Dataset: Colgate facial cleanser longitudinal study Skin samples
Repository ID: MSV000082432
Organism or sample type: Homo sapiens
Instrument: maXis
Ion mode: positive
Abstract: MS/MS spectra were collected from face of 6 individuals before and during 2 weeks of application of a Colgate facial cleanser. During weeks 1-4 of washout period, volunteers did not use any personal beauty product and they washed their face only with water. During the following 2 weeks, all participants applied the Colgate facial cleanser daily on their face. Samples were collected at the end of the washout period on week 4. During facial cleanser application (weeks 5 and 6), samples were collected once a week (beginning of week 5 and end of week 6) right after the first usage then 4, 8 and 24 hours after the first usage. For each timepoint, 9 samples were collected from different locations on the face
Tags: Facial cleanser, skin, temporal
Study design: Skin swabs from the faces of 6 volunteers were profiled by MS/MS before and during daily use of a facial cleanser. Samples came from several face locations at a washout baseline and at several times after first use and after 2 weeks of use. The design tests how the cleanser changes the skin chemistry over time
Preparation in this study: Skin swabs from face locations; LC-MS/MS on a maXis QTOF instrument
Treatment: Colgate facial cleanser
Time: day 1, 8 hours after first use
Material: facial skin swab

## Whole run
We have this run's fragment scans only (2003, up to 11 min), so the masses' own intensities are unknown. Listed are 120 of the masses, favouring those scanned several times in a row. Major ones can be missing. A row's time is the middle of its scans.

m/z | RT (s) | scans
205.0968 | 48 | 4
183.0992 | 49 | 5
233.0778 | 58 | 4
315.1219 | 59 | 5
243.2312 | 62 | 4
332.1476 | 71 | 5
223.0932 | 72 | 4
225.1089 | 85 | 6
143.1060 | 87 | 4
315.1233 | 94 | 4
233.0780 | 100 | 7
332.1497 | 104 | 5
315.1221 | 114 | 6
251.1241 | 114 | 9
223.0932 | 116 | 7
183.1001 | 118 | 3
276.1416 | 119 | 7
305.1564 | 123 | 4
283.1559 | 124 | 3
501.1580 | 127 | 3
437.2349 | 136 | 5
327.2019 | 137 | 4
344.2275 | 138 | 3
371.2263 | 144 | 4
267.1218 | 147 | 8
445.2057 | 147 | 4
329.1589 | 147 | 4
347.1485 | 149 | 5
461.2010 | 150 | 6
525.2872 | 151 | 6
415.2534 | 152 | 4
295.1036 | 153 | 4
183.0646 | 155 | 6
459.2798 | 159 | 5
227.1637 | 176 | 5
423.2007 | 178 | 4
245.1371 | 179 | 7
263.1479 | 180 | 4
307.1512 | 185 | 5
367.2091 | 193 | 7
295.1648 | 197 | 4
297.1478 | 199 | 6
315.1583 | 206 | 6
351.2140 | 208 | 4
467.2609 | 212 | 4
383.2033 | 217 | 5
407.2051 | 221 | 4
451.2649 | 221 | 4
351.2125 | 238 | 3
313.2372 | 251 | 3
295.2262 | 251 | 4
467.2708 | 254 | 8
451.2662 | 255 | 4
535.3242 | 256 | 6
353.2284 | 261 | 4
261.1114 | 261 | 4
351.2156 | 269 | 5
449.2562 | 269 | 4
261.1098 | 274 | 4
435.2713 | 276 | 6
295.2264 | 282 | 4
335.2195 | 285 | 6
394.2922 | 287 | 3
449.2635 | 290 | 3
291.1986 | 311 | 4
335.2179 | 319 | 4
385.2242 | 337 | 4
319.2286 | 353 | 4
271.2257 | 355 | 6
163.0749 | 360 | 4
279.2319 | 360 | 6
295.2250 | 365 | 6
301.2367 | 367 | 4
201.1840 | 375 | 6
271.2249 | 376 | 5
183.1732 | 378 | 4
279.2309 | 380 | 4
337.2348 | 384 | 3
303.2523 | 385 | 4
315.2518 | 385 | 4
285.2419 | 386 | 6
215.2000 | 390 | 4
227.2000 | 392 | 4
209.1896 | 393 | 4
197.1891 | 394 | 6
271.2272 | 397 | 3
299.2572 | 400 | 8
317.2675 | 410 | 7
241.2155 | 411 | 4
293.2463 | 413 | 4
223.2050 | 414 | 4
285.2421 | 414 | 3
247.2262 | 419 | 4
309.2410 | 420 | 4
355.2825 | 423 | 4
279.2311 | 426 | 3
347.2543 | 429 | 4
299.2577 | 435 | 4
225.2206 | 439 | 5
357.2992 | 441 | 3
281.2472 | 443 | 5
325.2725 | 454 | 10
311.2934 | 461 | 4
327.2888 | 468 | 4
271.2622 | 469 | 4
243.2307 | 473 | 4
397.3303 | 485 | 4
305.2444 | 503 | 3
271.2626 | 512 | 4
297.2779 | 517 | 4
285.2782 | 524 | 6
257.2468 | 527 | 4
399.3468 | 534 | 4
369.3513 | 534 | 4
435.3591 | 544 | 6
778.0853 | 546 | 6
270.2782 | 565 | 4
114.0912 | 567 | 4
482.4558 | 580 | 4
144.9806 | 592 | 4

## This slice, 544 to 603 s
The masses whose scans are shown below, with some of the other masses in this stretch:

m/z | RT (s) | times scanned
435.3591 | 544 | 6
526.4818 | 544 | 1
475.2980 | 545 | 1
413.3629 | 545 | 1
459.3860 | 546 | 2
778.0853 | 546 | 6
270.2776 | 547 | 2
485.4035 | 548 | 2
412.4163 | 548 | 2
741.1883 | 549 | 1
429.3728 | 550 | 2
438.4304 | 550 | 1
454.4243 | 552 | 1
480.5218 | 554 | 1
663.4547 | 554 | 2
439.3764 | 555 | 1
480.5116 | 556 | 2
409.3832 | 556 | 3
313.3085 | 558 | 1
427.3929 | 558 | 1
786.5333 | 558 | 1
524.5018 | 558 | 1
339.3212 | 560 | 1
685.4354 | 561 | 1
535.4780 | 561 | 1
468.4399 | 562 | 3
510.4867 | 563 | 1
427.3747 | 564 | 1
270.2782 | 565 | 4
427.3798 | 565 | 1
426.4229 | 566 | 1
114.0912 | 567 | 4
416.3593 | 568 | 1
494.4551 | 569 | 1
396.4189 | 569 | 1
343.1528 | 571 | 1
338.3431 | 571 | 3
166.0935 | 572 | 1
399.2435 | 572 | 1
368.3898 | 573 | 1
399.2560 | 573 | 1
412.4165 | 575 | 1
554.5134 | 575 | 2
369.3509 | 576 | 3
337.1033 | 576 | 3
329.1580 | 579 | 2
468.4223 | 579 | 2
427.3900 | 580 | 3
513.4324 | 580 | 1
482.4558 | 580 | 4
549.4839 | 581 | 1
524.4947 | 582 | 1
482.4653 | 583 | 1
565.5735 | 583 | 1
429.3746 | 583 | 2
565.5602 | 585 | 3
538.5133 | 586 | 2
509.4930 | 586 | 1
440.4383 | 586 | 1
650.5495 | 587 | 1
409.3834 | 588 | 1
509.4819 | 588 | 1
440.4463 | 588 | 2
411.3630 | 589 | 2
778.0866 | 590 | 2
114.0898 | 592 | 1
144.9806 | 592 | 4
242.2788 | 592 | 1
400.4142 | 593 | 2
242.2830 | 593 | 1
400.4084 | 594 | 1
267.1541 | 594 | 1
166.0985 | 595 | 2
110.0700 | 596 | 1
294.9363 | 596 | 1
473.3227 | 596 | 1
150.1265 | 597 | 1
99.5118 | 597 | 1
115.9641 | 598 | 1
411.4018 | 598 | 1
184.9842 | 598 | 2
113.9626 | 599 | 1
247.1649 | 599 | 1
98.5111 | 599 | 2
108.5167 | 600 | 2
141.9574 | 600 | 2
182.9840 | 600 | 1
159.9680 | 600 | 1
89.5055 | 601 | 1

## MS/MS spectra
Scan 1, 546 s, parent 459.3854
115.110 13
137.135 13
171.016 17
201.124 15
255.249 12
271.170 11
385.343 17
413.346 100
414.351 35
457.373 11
Neutral losses: C2H6O to 413.346. No formula scored well. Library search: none.

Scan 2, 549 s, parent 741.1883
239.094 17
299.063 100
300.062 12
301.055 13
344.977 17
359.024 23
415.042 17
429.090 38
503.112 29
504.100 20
Reads as siloxane background ion.

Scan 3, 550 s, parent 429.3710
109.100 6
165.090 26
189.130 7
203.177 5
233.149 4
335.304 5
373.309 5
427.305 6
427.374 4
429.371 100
Composition C29H49O2+; not identified further.

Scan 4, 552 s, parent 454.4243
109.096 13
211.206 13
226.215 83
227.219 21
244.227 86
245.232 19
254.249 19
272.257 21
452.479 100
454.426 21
Likely formula C28H55NO3 ([M+H]+, ion C28H56NO3+). Likely class: Fatty Acyls.
Assigned peaks: 211.206 C14H27O+ | 226.215 C14H28NO+ | 244.227 C14H30NO2+ | 254.249 C16H32NO+ | 272.257 C16H34NO2+ (loss of C12H22O) | 454.426 C28H56NO3+ precursor
Chance of each structure for C28H55NO3 [M+H]+: CCCCCCCCCCCCCC(=O)OCCNC(=O)CCCCCCCCCCC (in silico) (0.16) | N-dodecanoyl-N-(2-hydroxyethyl)tetradecanamide, CCCCCCCCCCCCCC(=O)N(CCO)C(=O)CCCCCCCCCCC (0.04) | not listed (0.80)

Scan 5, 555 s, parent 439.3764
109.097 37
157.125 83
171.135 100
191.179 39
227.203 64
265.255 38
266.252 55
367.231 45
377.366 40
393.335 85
Neutral losses: C2H6O to 393.335. No formula scored well. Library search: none.

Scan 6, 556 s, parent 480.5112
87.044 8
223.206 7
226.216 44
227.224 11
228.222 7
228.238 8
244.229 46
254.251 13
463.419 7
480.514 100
Ion formula probably C32H66NO+. A better scan would help confirm this.

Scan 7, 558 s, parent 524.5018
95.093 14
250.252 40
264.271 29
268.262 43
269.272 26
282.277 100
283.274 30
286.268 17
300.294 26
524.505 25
Ion formula probably C33H66NO3+.
Assigned peaks: 250.252 C17H32N+ | 268.262 C17H34NO+ | 282.277 C18H36NO+ | 524.505 C33H66NO3+ precursor

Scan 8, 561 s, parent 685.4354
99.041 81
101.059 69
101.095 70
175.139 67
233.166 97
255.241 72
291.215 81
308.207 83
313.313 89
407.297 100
Ion formula probably C42H63NaO4P+. Another ion of the same compound would help confirm this.

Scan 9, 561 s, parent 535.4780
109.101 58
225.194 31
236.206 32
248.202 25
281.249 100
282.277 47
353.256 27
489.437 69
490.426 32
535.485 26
Neutral losses: C2H6O to 489.437. Fragments with one fitting formula: 109.101 C8H13+. No formula scored well. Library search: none.

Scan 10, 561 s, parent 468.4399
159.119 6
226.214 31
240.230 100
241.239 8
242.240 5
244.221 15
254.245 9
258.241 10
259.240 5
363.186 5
Tentatively the lipid Cer 29:1;O2 (C29H57NO3, [M+H]+).
Assigned peaks: 240.230 C15H30NO+ | 258.241 C15H32NO2+

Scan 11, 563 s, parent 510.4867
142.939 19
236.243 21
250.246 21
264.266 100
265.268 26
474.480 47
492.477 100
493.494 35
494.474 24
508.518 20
Ion formula probably C32H64NO3+. Some main peaks are unassigned, so the spectrum may be mixed.

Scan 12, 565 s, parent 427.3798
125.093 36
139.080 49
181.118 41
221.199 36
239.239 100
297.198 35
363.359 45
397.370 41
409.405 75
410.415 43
Neutral losses: CH2O to 397.370. No formula scored well. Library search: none.

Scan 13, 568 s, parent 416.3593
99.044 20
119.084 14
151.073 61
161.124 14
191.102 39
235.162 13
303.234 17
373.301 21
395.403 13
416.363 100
Ion formula probably C28H47O2+. What was isolated is the M+1 isotope of that ion.

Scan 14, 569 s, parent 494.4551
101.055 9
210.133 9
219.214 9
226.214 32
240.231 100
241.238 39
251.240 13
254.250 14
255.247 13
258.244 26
Ion formula probably C31H60NO3+. A better scan would help confirm this.
Assigned peaks: 240.231 C15H30NO+ | 258.244 C15H32NO2+

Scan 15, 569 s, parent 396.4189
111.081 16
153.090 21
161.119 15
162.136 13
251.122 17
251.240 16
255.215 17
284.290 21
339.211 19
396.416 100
Ion formula probably C26H54NO+. A better scan would help confirm this. Some main peaks are unassigned, so the spectrum may be mixed.

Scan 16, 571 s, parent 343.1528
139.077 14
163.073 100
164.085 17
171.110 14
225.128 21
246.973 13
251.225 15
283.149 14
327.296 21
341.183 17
Ion formula probably C20H23O5+. A better scan would help confirm this. Some main peaks are unassigned, so the spectrum may be mixed.

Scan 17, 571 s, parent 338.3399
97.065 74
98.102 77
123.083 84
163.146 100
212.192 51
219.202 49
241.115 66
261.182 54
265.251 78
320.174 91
Composition C22H44NO+; not identified further. A better scan would help confirm this.

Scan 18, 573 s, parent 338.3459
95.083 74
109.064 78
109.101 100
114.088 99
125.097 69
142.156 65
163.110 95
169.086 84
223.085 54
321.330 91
Fragments with one fitting formula: 125.097 C8H13O+, 109.101 C8H13+. No formula scored well. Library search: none.

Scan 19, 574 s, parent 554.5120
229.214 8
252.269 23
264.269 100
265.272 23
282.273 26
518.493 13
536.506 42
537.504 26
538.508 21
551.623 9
Likely formula C34H67NO4 ([M+H]+, ion C34H68NO4+). Likely class: Sphingolipids.
Assigned peaks: 229.214 C14H29O2+ | 252.269 C17H34N+ | 264.269 C18H34N+ | 518.493 C34H64NO2+ (loss of 2 H2O) | 536.506 C34H66NO3+ (loss of H2O)

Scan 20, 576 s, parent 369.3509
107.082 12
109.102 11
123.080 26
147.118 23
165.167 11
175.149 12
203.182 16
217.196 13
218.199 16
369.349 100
Composition C27H45+; not identified further. A better scan would help confirm this.

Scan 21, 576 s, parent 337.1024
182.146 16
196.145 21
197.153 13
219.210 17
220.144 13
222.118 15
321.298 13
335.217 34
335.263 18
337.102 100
Ion formula probably C18H18NaO5+. A better scan would help confirm this. Some main peaks are unassigned, so the spectrum may be mixed.

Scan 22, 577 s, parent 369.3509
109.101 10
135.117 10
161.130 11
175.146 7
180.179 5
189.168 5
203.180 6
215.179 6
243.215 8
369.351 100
Composition C27H45+; not identified further.

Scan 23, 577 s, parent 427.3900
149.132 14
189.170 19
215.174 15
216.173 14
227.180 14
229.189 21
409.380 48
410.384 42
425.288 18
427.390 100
Composition C30H51O+; not identified further. A better scan would help confirm this.

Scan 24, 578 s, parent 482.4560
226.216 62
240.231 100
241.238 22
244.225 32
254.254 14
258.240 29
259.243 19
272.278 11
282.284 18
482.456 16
Likely formula C30H59NO3 ([M+H]+, ion C30H60NO3+). Likely class: Fatty Acyls. A better scan would help confirm this.
Assigned peaks: 226.216 C14H28NO+ | 240.231 C15H30NO+ | 244.225 C14H30NO2+ | 258.240 C15H32NO2+ | 259.243 C19H31+ | 482.456 C30H60NO3+ precursor

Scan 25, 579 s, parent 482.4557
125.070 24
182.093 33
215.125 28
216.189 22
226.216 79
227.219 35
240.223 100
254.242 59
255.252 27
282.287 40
Composition C30H60NO3+; not identified further. A better scan would help confirm this. Some main peaks are unassigned, so the spectrum may be mixed.

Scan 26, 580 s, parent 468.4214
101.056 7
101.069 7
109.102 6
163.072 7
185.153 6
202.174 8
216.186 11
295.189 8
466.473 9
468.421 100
Ion formula probably C32H54NO+. Another ion of the same compound would help confirm this.

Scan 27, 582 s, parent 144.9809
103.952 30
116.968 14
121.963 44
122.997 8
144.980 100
Ion formula probably C2H7ClO3P+.

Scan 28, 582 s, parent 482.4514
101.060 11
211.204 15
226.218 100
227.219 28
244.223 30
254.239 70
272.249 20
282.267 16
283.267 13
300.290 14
Composition C30H60NO3+; not identified further. A better scan would help confirm this. Some main peaks are unassigned, so the spectrum may be mixed.

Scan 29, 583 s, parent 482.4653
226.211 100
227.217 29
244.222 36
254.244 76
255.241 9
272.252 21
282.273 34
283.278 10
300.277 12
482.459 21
No formula scored well. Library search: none.

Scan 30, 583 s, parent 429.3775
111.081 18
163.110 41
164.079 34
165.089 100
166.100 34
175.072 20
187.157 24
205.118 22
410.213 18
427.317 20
Fragments with one fitting formula: 111.081 C7H11O+. No formula scored well. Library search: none.

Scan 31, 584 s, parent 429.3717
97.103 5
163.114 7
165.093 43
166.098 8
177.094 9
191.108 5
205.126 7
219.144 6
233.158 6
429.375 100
Composition C29H49O2+; not identified further.

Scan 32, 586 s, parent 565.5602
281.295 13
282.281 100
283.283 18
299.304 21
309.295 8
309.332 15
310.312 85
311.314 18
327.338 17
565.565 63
[M+H]+ of C36H72N2O2; probably N-[2-(hexadecanoylamino)ethyl]octadecanamide, CCCCCCCCCCCCCCCCCC(=O)NCCNC(=O)CCCCCCCCCCCCCCC or a near isomer.
Assigned peaks: 281.295 C18H37N2+ | 282.281 C18H36NO+ | 299.304 C18H39N2O+ | 310.312 C20H40NO+ | 327.338 C20H43N2O+ | 565.565 C36H73N2O2+ precursor

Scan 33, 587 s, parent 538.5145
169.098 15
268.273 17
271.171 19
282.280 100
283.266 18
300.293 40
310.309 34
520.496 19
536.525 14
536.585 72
Composition C34H68NO3+; not identified further. A better scan would help confirm this.

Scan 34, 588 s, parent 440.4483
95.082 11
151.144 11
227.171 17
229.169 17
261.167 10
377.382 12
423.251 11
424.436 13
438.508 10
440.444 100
Ion formula probably C28H58NO2+. A better scan would help confirm this. Some main peaks are unassigned, so the spectrum may be mixed.

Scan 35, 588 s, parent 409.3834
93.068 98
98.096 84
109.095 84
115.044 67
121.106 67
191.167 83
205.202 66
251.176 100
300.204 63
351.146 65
Ion formula probably C30H49+. A better scan would help confirm this. Some main peaks are unassigned, so the spectrum may be mixed.

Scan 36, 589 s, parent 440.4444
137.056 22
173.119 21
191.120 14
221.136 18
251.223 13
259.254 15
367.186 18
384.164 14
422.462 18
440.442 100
Ion formula probably C28H58NO2+. A better scan would help confirm this. Some main peaks are unassigned, so the spectrum may be mixed.

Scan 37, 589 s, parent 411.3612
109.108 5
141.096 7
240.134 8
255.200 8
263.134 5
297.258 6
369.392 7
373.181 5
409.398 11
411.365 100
Ion formula probably C29H47O+. A better scan would help confirm this.

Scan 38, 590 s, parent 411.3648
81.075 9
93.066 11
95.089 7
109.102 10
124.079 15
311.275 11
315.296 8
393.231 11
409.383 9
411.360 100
Ion formula probably C29H47O+. A better scan would help confirm this.

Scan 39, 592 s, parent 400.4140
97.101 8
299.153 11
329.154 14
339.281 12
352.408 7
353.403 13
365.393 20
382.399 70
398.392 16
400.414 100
Ion formula probably C25H54NO2+. A better scan would help confirm this.

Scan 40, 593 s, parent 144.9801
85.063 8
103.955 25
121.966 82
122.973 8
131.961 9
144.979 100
Reads as inorganic or metal-containing ion.

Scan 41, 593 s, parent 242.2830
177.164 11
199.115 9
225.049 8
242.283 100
Ion formula probably C16H36N+.

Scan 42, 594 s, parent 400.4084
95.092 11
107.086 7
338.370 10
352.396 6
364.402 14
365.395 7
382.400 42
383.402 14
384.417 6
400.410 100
Neutral losses: H2O to 382.400. Fragments with one fitting formula: 107.086 C8H11+. No formula scored well. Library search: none.

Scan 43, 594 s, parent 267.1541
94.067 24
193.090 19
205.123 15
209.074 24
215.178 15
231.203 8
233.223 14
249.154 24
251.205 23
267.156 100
Ion formula probably C13H24NaO4+. A better scan would help confirm this.

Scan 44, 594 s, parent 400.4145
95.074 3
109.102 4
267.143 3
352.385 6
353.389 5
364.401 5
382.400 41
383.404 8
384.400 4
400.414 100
Composition C25H54NO2+; not identified further. A better scan would help confirm this.

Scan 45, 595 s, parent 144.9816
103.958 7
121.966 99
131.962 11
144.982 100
Reads as inorganic or metal-containing ion.

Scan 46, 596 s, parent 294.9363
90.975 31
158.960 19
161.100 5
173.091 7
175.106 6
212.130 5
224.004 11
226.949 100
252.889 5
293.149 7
Reads as salt cluster ion.

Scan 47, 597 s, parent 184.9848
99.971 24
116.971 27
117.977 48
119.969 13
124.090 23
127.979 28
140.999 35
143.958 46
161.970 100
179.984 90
Reads as inorganic or metal-containing ion.

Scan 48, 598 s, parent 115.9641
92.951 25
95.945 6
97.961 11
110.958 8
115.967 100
Reads as inorganic or metal-containing ion. A better scan would help confirm this.

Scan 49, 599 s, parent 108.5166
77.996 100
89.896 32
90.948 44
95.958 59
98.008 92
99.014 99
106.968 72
Reads as inorganic or metal-containing ion. A better scan would help confirm this.

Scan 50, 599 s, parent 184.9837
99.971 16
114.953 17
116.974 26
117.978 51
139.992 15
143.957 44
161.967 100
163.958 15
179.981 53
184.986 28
Reads as inorganic or metal-containing ion. A better scan would help confirm this.

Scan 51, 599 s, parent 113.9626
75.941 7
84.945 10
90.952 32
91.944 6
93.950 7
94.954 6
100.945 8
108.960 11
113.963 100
Reads as iron adduct ion (FeC2H4NO+). A better scan would help confirm this.

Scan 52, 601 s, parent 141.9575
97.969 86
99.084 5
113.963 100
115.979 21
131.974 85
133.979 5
Reads as inorganic or metal-containing ion.

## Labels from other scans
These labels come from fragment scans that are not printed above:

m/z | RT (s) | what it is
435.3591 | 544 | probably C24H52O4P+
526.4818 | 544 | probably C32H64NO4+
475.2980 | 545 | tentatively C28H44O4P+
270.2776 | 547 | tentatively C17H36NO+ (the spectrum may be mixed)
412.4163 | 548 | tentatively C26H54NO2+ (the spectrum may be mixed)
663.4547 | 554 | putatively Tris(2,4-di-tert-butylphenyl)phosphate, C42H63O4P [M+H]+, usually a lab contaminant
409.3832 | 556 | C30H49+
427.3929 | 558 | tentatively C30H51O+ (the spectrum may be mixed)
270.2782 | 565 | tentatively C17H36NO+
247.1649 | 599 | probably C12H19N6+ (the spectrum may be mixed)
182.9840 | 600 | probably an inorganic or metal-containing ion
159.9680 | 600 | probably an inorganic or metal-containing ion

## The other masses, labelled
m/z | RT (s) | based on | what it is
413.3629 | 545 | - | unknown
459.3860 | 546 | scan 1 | unknown
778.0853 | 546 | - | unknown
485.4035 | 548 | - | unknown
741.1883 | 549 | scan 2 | probably a siloxane background ion
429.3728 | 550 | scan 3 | probably C29H49O2+
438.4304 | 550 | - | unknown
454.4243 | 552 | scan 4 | probably C28H55NO3 [M+H]+
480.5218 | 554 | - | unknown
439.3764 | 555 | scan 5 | unknown
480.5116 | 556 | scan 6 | tentatively C32H66NO+
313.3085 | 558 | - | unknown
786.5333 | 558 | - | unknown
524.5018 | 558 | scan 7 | tentatively C33H66NO3+
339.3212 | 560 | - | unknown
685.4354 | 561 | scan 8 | tentatively C42H63NaO4P+
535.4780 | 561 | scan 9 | unknown
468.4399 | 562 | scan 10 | tentatively Cer 29:1;O2, C29H57NO3 [M+H]+
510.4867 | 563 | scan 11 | tentatively C32H64NO3+ (the spectrum may be mixed)
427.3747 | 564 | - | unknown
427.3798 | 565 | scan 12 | unknown
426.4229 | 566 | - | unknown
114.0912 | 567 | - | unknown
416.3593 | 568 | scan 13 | perhaps an isotope peak of C28H47O2+
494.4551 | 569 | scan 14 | tentatively C31H60NO3+
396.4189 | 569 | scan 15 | tentatively C26H54NO+ (the spectrum may be mixed)
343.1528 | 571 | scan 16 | tentatively C20H23O5+ (the spectrum may be mixed)
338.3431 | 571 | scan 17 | probably C22H44NO+
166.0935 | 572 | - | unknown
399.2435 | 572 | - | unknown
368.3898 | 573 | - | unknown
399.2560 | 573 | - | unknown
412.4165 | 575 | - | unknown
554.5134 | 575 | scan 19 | probably C34H67NO4 [M+H]+
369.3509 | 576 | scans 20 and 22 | probably C27H45+
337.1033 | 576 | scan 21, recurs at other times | tentatively C18H18NaO5+ (the spectrum may be mixed) (perhaps background, or a peak's tail)
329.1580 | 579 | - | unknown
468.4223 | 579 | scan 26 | tentatively C32H54NO+
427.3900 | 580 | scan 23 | probably C30H51O+
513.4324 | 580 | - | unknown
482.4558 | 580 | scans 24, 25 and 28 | probably C30H59NO3 [M+H]+
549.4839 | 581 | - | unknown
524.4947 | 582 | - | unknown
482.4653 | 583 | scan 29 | unknown
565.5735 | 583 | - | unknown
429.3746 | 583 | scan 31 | probably C29H49O2+
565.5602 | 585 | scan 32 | likely N-[2-(hexadecanoylamino)ethyl]octadecanamide or an isomer, C36H72N2O2 [M+H]+, usually a lab contaminant
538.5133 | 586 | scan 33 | probably C34H68NO3+
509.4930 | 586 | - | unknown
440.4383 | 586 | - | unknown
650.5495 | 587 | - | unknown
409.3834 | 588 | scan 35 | tentatively C30H49+ (the spectrum may be mixed)
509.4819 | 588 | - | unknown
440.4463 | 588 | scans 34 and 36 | tentatively C28H58NO2+ (the spectrum may be mixed)
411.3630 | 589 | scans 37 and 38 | tentatively C29H47O+
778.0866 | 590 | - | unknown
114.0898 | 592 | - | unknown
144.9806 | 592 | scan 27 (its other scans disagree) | tentatively C2H7ClO3P+
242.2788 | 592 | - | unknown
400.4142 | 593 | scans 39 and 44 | tentatively C25H54NO2+
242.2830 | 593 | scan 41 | tentatively C16H36N+
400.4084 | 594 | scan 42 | unknown
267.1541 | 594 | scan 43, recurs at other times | tentatively C13H24NaO4+ (perhaps background, or a peak's tail)
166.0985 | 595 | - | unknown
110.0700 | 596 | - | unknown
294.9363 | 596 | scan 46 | probably a salt cluster ion
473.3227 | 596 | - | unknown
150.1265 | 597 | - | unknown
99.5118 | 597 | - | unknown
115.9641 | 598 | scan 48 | probably an inorganic or metal-containing ion
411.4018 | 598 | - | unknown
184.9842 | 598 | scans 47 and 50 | probably an inorganic or metal-containing ion
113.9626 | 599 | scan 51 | probably an iron adduct ion
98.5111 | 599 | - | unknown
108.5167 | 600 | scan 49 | probably an inorganic or metal-containing ion
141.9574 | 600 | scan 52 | probably an inorganic or metal-containing ion
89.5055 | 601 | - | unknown